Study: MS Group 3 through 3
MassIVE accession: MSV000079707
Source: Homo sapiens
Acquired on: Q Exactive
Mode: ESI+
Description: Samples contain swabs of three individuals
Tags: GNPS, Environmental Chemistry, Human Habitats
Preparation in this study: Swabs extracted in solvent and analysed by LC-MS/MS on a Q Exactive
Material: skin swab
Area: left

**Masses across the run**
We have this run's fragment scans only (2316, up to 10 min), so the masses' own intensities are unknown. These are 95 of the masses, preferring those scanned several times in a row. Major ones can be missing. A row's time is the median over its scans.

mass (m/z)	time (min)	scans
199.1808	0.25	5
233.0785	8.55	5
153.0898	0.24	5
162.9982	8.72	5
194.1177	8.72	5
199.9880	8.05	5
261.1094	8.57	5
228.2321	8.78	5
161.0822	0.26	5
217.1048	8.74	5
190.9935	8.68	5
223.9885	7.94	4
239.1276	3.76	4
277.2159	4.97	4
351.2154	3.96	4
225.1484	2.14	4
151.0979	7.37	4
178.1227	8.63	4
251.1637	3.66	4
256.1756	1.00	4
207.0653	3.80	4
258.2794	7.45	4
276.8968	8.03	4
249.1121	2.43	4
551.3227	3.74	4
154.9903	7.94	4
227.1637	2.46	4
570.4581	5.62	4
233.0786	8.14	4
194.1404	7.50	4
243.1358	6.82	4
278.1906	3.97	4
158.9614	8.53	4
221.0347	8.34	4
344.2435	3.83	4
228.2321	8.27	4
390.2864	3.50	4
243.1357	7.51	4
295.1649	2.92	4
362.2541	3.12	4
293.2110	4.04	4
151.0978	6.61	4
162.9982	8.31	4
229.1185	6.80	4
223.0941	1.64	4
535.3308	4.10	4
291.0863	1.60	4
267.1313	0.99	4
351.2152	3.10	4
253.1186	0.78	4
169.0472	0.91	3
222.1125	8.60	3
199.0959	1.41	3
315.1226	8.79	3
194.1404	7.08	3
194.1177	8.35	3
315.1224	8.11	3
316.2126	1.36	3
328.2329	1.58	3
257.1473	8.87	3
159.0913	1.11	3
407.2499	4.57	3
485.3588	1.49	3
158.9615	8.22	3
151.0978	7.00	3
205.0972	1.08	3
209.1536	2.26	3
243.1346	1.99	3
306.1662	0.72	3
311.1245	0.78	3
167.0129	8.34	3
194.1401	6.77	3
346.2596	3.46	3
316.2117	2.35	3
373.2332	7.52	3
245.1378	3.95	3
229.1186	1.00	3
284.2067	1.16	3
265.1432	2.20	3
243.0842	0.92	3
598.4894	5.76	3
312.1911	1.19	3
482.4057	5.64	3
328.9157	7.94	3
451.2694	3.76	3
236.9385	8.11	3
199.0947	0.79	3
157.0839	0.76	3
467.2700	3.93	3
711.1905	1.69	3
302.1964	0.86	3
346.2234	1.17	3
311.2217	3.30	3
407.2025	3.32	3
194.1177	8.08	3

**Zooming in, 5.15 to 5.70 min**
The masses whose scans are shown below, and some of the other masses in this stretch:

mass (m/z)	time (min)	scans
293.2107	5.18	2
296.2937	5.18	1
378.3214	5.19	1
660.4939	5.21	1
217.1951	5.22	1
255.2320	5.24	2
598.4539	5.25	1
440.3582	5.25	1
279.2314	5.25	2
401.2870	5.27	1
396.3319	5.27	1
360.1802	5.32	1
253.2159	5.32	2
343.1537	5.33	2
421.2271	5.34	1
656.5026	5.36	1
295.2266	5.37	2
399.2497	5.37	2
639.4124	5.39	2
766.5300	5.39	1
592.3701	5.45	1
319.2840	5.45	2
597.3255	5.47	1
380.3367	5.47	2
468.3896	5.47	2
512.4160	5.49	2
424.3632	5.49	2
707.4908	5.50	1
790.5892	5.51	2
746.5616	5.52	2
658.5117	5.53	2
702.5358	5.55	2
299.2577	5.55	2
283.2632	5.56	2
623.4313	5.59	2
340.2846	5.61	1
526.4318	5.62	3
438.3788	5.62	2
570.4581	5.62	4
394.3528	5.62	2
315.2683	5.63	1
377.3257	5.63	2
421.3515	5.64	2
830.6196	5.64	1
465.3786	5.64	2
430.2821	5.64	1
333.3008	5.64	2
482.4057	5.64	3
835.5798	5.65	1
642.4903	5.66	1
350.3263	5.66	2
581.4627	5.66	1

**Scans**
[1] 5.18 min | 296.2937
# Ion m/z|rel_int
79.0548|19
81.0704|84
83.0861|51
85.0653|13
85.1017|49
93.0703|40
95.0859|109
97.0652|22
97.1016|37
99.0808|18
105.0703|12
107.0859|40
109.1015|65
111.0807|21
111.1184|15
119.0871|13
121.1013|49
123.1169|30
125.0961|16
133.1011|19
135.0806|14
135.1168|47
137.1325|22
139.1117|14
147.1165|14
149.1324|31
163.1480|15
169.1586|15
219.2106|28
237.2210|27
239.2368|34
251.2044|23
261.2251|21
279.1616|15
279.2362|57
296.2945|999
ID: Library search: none. Tentative formulas, best first: C19H38NO+, score 0.44. Mass differences fit C3H9N to 237.2210. Low-mass fragments fit 137.1325 C10H17+, 123.1169 C9H15+, 111.0807 C7H11O+, 109.1015 C8H13+, 99.0808 C6H11O+, 97.1016 C7H13+, 97.0652 C6H9O+, 95.0859 C7H11+, 93.0703 C7H9+, 85.1017 C6H13+, 85.0653 C5H9O+, 83.0861 C6H11+, 81.0704 C6H9+, 79.0548 C6H7+.

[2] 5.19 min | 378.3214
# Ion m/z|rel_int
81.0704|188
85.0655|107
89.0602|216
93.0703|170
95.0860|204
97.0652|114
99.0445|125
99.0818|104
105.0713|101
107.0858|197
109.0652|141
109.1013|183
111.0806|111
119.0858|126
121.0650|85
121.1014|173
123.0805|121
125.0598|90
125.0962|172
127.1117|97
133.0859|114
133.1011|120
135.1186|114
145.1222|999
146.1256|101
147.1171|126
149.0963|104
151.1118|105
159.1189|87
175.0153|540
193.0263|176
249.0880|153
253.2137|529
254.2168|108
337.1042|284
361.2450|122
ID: Tentative composition C20H44NO5+.
Peak assignments:
m/z 81.0704 C6H9+
m/z 85.0655 C5H9O+
m/z 93.0703 C7H9+
m/z 95.0860 C7H11+
m/z 97.0652 C6H9O+
m/z 99.0445 C5H7O2+
m/z 107.0858 C8H11+
m/z 109.0652 C7H9O+
m/z 109.1013 C8H13+
m/z 111.0806 C7H11O+
m/z 119.0858 C9H11+
m/z 121.0650 C8H9O+
m/z 121.1014 C9H13+
m/z 125.0598 C7H9O2+
m/z 125.0962 C8H13O+
m/z 127.1117 C8H15O+
m/z 133.1011 C10H13+
m/z 145.1222 C8H17O2+
m/z 147.1171 C11H15+
m/z 149.0963 C10H13O+
m/z 151.1118 C10H15O+

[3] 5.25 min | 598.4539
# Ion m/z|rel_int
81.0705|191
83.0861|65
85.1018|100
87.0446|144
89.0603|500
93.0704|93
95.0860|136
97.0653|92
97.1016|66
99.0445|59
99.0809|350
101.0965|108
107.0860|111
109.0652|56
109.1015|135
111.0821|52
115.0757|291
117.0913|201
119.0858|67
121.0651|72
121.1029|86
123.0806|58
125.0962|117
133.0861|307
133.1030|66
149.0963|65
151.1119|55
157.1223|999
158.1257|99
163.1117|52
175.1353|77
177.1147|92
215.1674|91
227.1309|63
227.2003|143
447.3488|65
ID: Ion C30H64NO10+, likely [M+NH4]+ of C30H60O10; structure open. A better scan would help confirm this.
Peak assignments:
m/z 81.0705 C6H9+
m/z 83.0861 C6H11+
m/z 85.1018 C6H13+
m/z 87.0446 C4H7O2+
m/z 89.0603 C4H9O2+
m/z 93.0704 C7H9+
m/z 95.0860 C7H11+
m/z 97.0653 C6H9O+
m/z 97.1016 C7H13+
m/z 99.0445 C5H7O2+
m/z 99.0809 C6H11O+
m/z 101.0965 C6H13O+
m/z 107.0860 C8H11+
m/z 109.0652 C7H9O+
m/z 109.1015 C8H13+
m/z 115.0757 C6H11O2+
m/z 117.0913 C6H13O2+
m/z 119.0858 C9H11+
m/z 121.0651 C8H9O+
m/z 125.0962 C8H13O+
m/z 133.0861 C6H13O3+
m/z 149.0963 C10H13O+
m/z 151.1119 C10H15O+
m/z 157.1223 C9H17O2+
m/z 163.1117 C11H15O+
m/z 227.2003 C14H27O2+
Chance of each structure for C30H60O10 [M+NH4]+:
C=CCOCC(C)OCC(C)OCC(C)OCC(C)OCC(C)OCC(C)OCC(C)OCC(C)OCC(C)O (in silico), p=0.06
1,5,9,13,17,21,25,29,33,37-decaoxacyclotetracontane, C1COCCCOCCCOCCCOCCCOCCCOCCCOCCCOCCCOCCCOC1, p=0.04
something else, p=0.90

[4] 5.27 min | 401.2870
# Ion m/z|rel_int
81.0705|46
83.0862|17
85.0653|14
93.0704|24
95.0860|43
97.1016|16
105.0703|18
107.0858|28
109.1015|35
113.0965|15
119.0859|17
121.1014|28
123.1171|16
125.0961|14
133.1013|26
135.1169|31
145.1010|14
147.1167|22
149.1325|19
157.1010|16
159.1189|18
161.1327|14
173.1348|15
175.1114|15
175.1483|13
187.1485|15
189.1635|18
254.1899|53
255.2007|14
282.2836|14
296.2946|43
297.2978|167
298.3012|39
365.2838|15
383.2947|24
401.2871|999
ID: Tentative composition C20H42NaO6+. Another ion of the same compound would help confirm this.
Peak assignments:
m/z 81.0705 C6H9+
m/z 83.0862 C6H11+
m/z 85.0653 C5H9O+
m/z 93.0704 C7H9+
m/z 95.0860 C7H11+
m/z 97.1016 C7H13+
m/z 105.0703 C8H9+
m/z 107.0858 C8H11+
m/z 109.1015 C8H13+
m/z 113.0965 C7H13O+
m/z 119.0859 C9H11+
m/z 121.1014 C9H13+
m/z 123.1171 C9H15+
m/z 125.0961 C8H13O+
m/z 133.1013 C10H13+
m/z 135.1169 C10H15+
m/z 145.1010 C11H13+
m/z 147.1167 C11H15+
m/z 149.1325 C11H17+
m/z 157.1010 C12H13+
m/z 161.1327 C12H17+
m/z 175.1114 C12H15O+
m/z 175.1483 C13H19+
m/z 187.1485 C14H19+
m/z 189.1635 C14H21+
m/z 401.2871 C20H42NaO6+ precursor

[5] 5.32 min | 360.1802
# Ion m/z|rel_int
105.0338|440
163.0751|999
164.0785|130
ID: Tentatively Di(propylene glycol) dibenzoate, CC(COCC(C)OC(=O)c1ccccc1)OC(=O)c1ccccc1 (C20H22O5, [M+NH4]+). Likely class: Benzene and substituted derivatives.
Peak assignments:
m/z 105.0338 C7H5O+
m/z 163.0751 C10H11O2+
Chance of each structure for C20H22O5 [M+NH4]+:
Di(propylene glycol) dibenzoate, CC(COCC(C)OC(=O)c1ccccc1)OC(=O)c1ccccc1, p=0.63
2-(2-benzoyloxypropoxy)propyl benzoate, CC(COC(=O)c1ccccc1)OCC(C)OC(=O)c1ccccc1, p=0.14
2-(1-benzoyloxypropan-2-yloxy)propyl benzoate, CC(COC(=O)c1ccccc1)OC(C)COC(=O)c1ccccc1, p=0.06
3-(3-benzoyloxypropoxy)propyl benzoate, O=C(OCCCOCCCOC(=O)c1ccccc1)c1ccccc1, p=0.04
something else, p=0.13

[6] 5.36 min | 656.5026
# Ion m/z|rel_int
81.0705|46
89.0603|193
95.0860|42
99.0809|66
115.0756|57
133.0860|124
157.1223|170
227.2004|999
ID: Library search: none. Formula: undetermined. Low-mass fragments fit 133.0860 C6H13O3+, 115.0756 C6H11O2+, 99.0809 C6H11O+, 89.0603 C4H9O2+.

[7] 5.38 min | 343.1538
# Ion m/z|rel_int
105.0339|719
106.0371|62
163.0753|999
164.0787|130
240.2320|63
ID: Comes out with scan 5, and the two masses fit one molecule, C20H22O5, as [M+NH4]+ there and [M+H]+ here. Tentatively Di(propylene glycol) dibenzoate, CC(COCC(C)OC(=O)c1ccccc1)OC(=O)c1ccccc1 (C20H22O5, [M+H]+). Likely class: Benzene and substituted derivatives.
Peak assignments:
m/z 105.0339 C7H5O+
m/z 163.0753 C10H11O2+
Chance of each structure for C20H22O5 [M+H]+:
Di(propylene glycol) dibenzoate, CC(COCC(C)OC(=O)c1ccccc1)OC(=O)c1ccccc1, p=0.61
2-(2-benzoyloxypropoxy)propyl benzoate, CC(COC(=O)c1ccccc1)OCC(C)OC(=O)c1ccccc1, p=0.11
3-(3-benzoyloxypropoxy)propyl benzoate, O=C(OCCCOCCCOC(=O)c1ccccc1)c1ccccc1, p=0.10
2-(1-benzoyloxypropan-2-yloxy)propyl benzoate, CC(COC(=O)c1ccccc1)OC(C)COC(=O)c1ccccc1, p=0.09
something else, p=0.09

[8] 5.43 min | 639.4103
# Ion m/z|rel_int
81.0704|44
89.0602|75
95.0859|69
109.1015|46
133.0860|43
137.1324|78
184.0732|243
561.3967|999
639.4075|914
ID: Ion formula C33H60NaO10+; adduct and structure open. A better scan would help confirm this.

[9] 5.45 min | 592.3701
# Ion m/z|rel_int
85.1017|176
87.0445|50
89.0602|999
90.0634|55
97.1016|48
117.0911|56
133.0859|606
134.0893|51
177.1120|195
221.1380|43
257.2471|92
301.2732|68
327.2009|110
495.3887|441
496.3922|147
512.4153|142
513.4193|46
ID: Tentatively CCCCCCCCCCCCOCCOCCOCCOCCOCCOCCOCCOS(=O)(=O)O or a related isomer (C26H54O11S, [M+NH4]+). Likely class: Organic sulfuric acids and derivatives.
Peak assignments:
m/z 85.1017 C6H13+
m/z 87.0445 C4H7O2+
m/z 89.0602 C4H9O2+
m/z 97.1016 C7H13+
m/z 117.0911 C6H13O2+
m/z 133.0859 C6H13O3+
m/z 177.1120 C8H17O4+
m/z 221.1380 C10H21O5+
m/z 257.2471 C16H33O2+
m/z 301.2732 C18H37O3+
m/z 327.2009 C14H31O8+
m/z 495.3887 C26H55O8+ loss of H3NO3S

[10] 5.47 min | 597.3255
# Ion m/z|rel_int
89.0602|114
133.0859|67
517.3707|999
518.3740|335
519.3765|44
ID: Comes out with scan 9, and together they fit one molecule, C26H54O11S, as [M+NH4]+ there and [M+Na]+ here. So this ion is probably C26H54NaO11S+.
Peak assignments:
m/z 89.0602 C4H9O2+
m/z 133.0859 C6H13O3+
m/z 517.3707 C26H54NaO8+ loss of SO3

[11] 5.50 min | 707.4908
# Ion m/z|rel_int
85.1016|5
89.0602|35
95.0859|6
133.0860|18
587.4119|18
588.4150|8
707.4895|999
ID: Ion C35H72NaO12+, likely [M+Na]+ of C35H72O12; structure open. Another ion of the same compound would help confirm this.
Peak assignments:
m/z 85.1016 C6H13+
m/z 89.0602 C4H9O2+
m/z 95.0859 C7H11+
m/z 133.0860 C6H13O3+
m/z 587.4119 C30H60NaO9+
m/z 707.4895 C35H72NaO12+ precursor

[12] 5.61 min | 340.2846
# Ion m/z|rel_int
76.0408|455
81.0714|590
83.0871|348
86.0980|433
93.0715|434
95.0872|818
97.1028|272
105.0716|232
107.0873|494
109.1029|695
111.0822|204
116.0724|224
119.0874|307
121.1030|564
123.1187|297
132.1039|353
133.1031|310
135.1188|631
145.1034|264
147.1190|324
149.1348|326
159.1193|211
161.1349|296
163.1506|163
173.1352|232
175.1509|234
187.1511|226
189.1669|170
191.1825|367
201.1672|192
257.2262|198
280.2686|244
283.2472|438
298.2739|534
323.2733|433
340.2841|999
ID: Ion formula C20H38NO3+; adduct and structure open. Another ion of the same compound would help confirm this. Much of the strong signal is not assigned to this ion.

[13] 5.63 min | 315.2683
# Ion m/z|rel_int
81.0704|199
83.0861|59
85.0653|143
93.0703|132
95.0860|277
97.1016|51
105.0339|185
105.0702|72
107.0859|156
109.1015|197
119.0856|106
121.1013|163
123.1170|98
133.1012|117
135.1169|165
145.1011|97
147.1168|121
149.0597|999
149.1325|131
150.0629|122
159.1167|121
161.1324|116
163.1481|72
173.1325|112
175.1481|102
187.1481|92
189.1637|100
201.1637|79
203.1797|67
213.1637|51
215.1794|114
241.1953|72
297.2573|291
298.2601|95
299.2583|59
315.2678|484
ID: Ion formula C22H35O+; adduct and structure open. Likely class: Steroids and steroid derivatives.
Peak assignments:
m/z 81.0704 C6H9+
m/z 83.0861 C6H11+
m/z 85.0653 C5H9O+
m/z 93.0703 C7H9+
m/z 95.0860 C7H11+
m/z 97.1016 C7H13+
m/z 105.0339 C7H5O+
m/z 105.0702 C8H9+
m/z 107.0859 C8H11+
m/z 109.1015 C8H13+
m/z 119.0856 C9H11+
m/z 121.1013 C9H13+
m/z 123.1170 C9H15+
m/z 133.1012 C10H13+
m/z 135.1169 C10H15+
m/z 145.1011 C11H13+
m/z 147.1168 C11H15+
m/z 149.1325 C11H17+
m/z 159.1167 C12H15+
m/z 161.1324 C12H17+
m/z 163.1481 C12H19+
m/z 173.1325 C13H17+
m/z 175.1481 C13H19+
m/z 187.1481 C14H19+
m/z 189.1637 C14H21+
m/z 201.1637 C15H21+
m/z 203.1797 C15H23+
m/z 213.1637 C16H21+
m/z 215.1794 C16H23+
m/z 241.1953 C18H25+ loss of C4H10O
m/z 297.2573 C22H33+ loss of H2O
m/z 315.2678 C22H35O+ precursor
Chance of each structure for C22H34O [M+H]+:
CC(=O)C1CCC2C3CC=C4CC(C)CCC4(C)C3CCC12C, p=0.16
something else, p=0.84

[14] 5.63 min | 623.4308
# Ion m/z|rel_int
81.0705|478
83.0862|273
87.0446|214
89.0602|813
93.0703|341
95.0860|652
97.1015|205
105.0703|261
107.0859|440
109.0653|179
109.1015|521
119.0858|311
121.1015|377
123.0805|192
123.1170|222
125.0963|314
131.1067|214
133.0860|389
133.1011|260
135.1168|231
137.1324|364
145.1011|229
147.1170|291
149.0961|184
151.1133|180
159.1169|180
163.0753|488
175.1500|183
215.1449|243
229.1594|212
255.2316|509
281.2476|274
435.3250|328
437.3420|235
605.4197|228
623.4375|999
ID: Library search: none. Formula: undetermined. Mass differences fit H2O to 605.4197. Low-mass fragments fit 159.1169 C12H15+, 147.1170 C11H15+, 145.1011 C11H13+, 137.1324 C10H17+, 135.1168 C10H15+, 133.1011 C10H13+, 131.1067 C7H15O2+, 125.0963 C8H13O+, 123.1170 C9H15+, 121.1015 C9H13+, 119.0858 C9H11+, 109.1015 C8H13+, 109.0653 C7H9O+, 107.0859 C8H11+, 105.0703 C8H9+, 97.1015 C7H13+, 95.0860 C7H11+, 93.0703 C7H9+, 89.0602 C4H9O2+, 87.0446 C4H7O2+, 83.0862 C6H11+, 81.0705 C6H9+.

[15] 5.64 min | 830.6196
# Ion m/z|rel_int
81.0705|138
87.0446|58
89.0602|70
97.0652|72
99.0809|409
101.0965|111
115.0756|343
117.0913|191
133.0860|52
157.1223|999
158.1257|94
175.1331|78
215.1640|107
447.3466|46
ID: Tentative composition C42H88NO14+.
Peak assignments:
m/z 81.0705 C6H9+
m/z 87.0446 C4H7O2+
m/z 89.0602 C4H9O2+
m/z 97.0652 C6H9O+
m/z 99.0809 C6H11O+
m/z 101.0965 C6H13O+
m/z 115.0756 C6H11O2+
m/z 117.0913 C6H13O2+
m/z 133.0860 C6H13O3+
m/z 157.1223 C9H17O2+
m/z 175.1331 C9H19O3+
m/z 215.1640 C12H23O3+
m/z 447.3466 C28H47O4+
Chance of each structure for C42H84O14 [M+NH4]+:
C=CCOCC(C)OCC(C)OCC(C)OCC(C)OCC(C)OCC(C)OCC(C)OCC(C)OCC(C)OCC(C)OCC(C)OCC(C)OCC(C)O (in silico), p=0.15
something else, p=0.85

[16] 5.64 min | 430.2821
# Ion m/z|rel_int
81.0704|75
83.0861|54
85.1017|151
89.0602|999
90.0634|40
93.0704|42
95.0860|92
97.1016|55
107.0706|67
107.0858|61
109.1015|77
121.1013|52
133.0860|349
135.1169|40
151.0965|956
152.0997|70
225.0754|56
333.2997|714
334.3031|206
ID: Tentatively 2-[2-(2-tridecoxyethoxy)ethoxy]ethyl hydrogen sulfate, CCCCCCCCCCCCCOCCOCCOCCOS(=O)(=O)O or a related isomer (C19H40O7S, [M+NH4]+).
Peak assignments:
m/z 81.0704 C6H9+
m/z 83.0861 C6H11+
m/z 85.1017 C6H13+
m/z 89.0602 C4H9O2+
m/z 93.0704 C7H9+
m/z 95.0860 C7H11+
m/z 97.1016 C7H13+
m/z 107.0706 C4H11O3+
m/z 107.0858 C8H11+
m/z 109.1015 C8H13+
m/z 121.1013 C9H13+
m/z 133.0860 C6H13O3+
m/z 135.1169 C10H15+
m/z 151.0965 C6H15O4+
m/z 333.2997 C19H41O4+ loss of H3NO3S

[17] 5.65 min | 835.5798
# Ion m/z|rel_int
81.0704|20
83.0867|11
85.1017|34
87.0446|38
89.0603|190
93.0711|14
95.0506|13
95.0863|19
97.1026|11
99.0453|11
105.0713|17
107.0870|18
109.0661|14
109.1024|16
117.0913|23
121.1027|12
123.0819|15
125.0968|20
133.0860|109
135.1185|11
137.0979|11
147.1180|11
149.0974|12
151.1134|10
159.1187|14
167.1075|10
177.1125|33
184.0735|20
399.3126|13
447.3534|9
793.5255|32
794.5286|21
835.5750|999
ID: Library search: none. Formula: undetermined. Low-mass fragments fit 167.1075 C10H15O2+, 133.0860 C6H13O3+, 125.0968 C8H13O+, 117.0913 C6H13O2+, 95.0863 C7H11+, 89.0603 C4H9O2+, 87.0446 C4H7O2+, 85.1017 C6H13+, 81.0704 C6H9+.

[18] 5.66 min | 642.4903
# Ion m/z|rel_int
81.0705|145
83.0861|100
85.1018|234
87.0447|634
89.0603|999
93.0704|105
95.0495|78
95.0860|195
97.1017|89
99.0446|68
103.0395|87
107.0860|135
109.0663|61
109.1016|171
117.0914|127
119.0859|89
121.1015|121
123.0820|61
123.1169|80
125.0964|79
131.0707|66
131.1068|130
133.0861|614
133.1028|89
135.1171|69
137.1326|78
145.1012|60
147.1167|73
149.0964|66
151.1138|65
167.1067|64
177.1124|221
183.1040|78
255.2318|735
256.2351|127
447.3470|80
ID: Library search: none. Formula: undetermined. Low-mass fragments fit 149.0964 C10H13O+, 147.1167 C11H15+, 145.1012 C11H13+, 137.1326 C10H17+, 135.1171 C10H15+, 133.0861 C6H13O3+, 131.1068 C7H15O2+, 131.0707 C6H11O3+, 125.0964 C8H13O+, 123.1169 C9H15+, 121.1015 C9H13+, 119.0859 C9H11+, 117.0914 C6H13O2+, 109.1016 C8H13+, 107.0860 C8H11+, 103.0395 C4H7O3+, 99.0446 C5H7O2+, 97.1017 C7H13+, 95.0860 C7H11+, 95.0495 C6H7O+, 93.0704 C7H9+, 89.0603 C4H9O2+, 87.0447 C4H7O2+, 85.1018 C6H13+, 83.0861 C6H11+, 81.0705 C6H9+.

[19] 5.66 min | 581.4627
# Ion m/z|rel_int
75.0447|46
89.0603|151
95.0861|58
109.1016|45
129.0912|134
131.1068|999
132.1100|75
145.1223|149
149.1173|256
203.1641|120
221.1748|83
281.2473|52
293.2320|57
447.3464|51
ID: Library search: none. Tentative formulas, best first: C31H65O9+, score 0.68. If right, neutral C31H64O9, [M+H]+. If C31H65O9+: fragment formulas: 293.2320 C15H33O5+, 281.2473 C18H33O2+, 221.1748 C11H25O4+, 203.1641 C11H23O3+, 149.1173 C7H17O3+, 145.1223 C8H17O2+, 131.1068 C7H15O2+, 129.0912 C7H13O2+, 109.1016 C8H13+, 95.0861 C7H11+, 75.0447 C3H7O2+.

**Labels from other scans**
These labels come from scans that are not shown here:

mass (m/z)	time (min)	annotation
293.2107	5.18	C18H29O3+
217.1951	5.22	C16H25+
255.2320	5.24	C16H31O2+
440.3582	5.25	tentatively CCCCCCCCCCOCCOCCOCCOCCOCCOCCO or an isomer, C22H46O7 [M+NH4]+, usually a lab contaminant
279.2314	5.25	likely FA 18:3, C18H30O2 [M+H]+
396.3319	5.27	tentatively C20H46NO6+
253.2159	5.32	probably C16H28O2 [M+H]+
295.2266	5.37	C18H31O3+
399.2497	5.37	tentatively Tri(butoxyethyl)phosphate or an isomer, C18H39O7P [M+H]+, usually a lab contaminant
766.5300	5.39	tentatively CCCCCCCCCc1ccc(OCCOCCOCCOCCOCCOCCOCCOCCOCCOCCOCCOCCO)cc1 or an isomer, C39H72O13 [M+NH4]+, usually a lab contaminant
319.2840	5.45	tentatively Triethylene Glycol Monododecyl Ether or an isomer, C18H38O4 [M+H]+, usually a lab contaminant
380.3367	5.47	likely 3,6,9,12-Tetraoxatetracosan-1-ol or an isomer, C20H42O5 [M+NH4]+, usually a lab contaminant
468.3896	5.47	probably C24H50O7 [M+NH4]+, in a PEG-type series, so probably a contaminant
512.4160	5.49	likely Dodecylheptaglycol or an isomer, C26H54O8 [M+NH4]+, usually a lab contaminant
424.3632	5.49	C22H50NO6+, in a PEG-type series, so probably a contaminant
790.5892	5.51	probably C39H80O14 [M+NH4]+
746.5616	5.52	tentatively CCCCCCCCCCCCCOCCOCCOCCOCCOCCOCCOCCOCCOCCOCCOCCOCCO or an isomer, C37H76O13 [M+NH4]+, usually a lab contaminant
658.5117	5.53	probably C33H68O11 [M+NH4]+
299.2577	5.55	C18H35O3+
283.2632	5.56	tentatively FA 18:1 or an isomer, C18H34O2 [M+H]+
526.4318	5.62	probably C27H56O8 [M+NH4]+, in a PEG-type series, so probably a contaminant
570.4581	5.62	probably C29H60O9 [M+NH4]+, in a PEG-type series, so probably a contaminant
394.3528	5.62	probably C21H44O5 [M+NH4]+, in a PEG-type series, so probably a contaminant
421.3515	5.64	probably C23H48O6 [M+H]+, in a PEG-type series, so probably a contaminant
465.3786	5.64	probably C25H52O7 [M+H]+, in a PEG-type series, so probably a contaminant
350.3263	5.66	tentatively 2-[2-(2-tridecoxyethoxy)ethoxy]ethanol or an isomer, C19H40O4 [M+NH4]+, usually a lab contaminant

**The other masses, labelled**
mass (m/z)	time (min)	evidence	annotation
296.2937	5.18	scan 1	no label
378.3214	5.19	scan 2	tentatively C20H44NO5+
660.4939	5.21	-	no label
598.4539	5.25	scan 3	probably C30H60O10 [M+NH4]+
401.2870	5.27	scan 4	tentatively C20H42NaO6+
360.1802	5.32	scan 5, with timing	probably [M+NH4]+ of the molecule that gives 343.1537 (tentatively Di(propylene glycol) dibenzoate), usually a lab contaminant
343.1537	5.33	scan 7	tentatively Di(propylene glycol) dibenzoate, C20H22O5 [M+H]+, usually a lab contaminant
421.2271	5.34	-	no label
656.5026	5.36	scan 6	no label
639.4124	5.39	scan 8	probably C33H60NaO10+
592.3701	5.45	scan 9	tentatively CCCCCCCCCCCCOCCOCCOCCOCCOCCOCCOCCOS(=O)(=O)O or an isomer, C26H54O11S [M+NH4]+, usually a lab contaminant
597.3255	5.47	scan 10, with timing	probably [M+Na]+ of the molecule that gives 592.3701 (tentatively CCCCCCCCCCCCOCCOCCOCCOCCOCCOCCOCCOS(=O)(=O)O or an isomer), usually a lab contaminant
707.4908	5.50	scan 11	probably C35H72O12 [M+Na]+
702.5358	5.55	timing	probably [M+NH4]+ of the molecule that gives 707.4908 (C35H72O12)
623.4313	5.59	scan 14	no label
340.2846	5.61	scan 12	probably C20H38NO3+ (the spectrum may be mixed)
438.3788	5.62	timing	probably [M+NH4]+ of the molecule that gives 421.3515 (C23H48O6), in a PEG-type series, so probably a contaminant
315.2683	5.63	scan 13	C22H35O+
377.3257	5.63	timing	probably [M+H]+ of the molecule that gives 394.3528 (C21H44O5), in a PEG-type series, so probably a contaminant
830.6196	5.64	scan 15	tentatively C42H88NO14+
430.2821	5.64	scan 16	tentatively 2-[2-(2-tridecoxyethoxy)ethoxy]ethyl hydrogen sulfate or an isomer, C19H40O7S [M+NH4]+, usually a lab contaminant
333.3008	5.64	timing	probably [M+H]+ of the molecule that gives 350.3263 (tentatively 2-[2-(2-tridecoxyethoxy)ethoxy]ethanol or an isomer), usually a lab contaminant
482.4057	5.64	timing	probably [M+NH4]+ of the molecule that gives 465.3786 (C25H52O7), in a PEG-type series, so probably a contaminant
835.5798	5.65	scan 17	no label
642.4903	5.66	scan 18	no label
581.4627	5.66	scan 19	no label

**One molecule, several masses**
- At 5.33 min, 2 masses probably come from one molecule, tentatively Di(propylene glycol) dibenzoate (C20H22O5), usually a lab contaminant: 343.1537 [M+H]+ and 360.1802 [M+NH4]+.
- At 5.45 min, 2 masses probably come from one molecule, tentatively CCCCCCCCCCCCOCCOCCOCCOCCOCCOCCOCCOS(=O)(=O)O or an isomer (C26H54O11S), usually a lab contaminant: 592.3701 [M+NH4]+ and 597.3255 [M+Na]+.
- At 5.50 min, 2 masses probably come from one molecule, C35H72O12: 707.4908 [M+Na]+ and 702.5358 [M+NH4]+.
- At 5.62 min, 2 masses probably come from one molecule, C21H44O5, in a PEG-type series, so probably a contaminant: 394.3528 [M+NH4]+ and 377.3257 [M+H]+.
- At 5.64 min, 2 masses probably come from one molecule, C23H48O6, in a PEG-type series, so probably a contaminant: 421.3515 [M+H]+ and 438.3788 [M+NH4]+.
- At 5.64 min, 2 masses probably come from one molecule, C25H52O7, in a PEG-type series, so probably a contaminant: 465.3786 [M+H]+ and 482.4057 [M+NH4]+.
- At 5.66 min, 2 masses probably come from one molecule, tentatively 2-[2-(2-tridecoxyethoxy)ethoxy]ethanol or an isomer (C19H40O4), usually a lab contaminant: 350.3263 [M+NH4]+ and 333.3008 [M+H]+.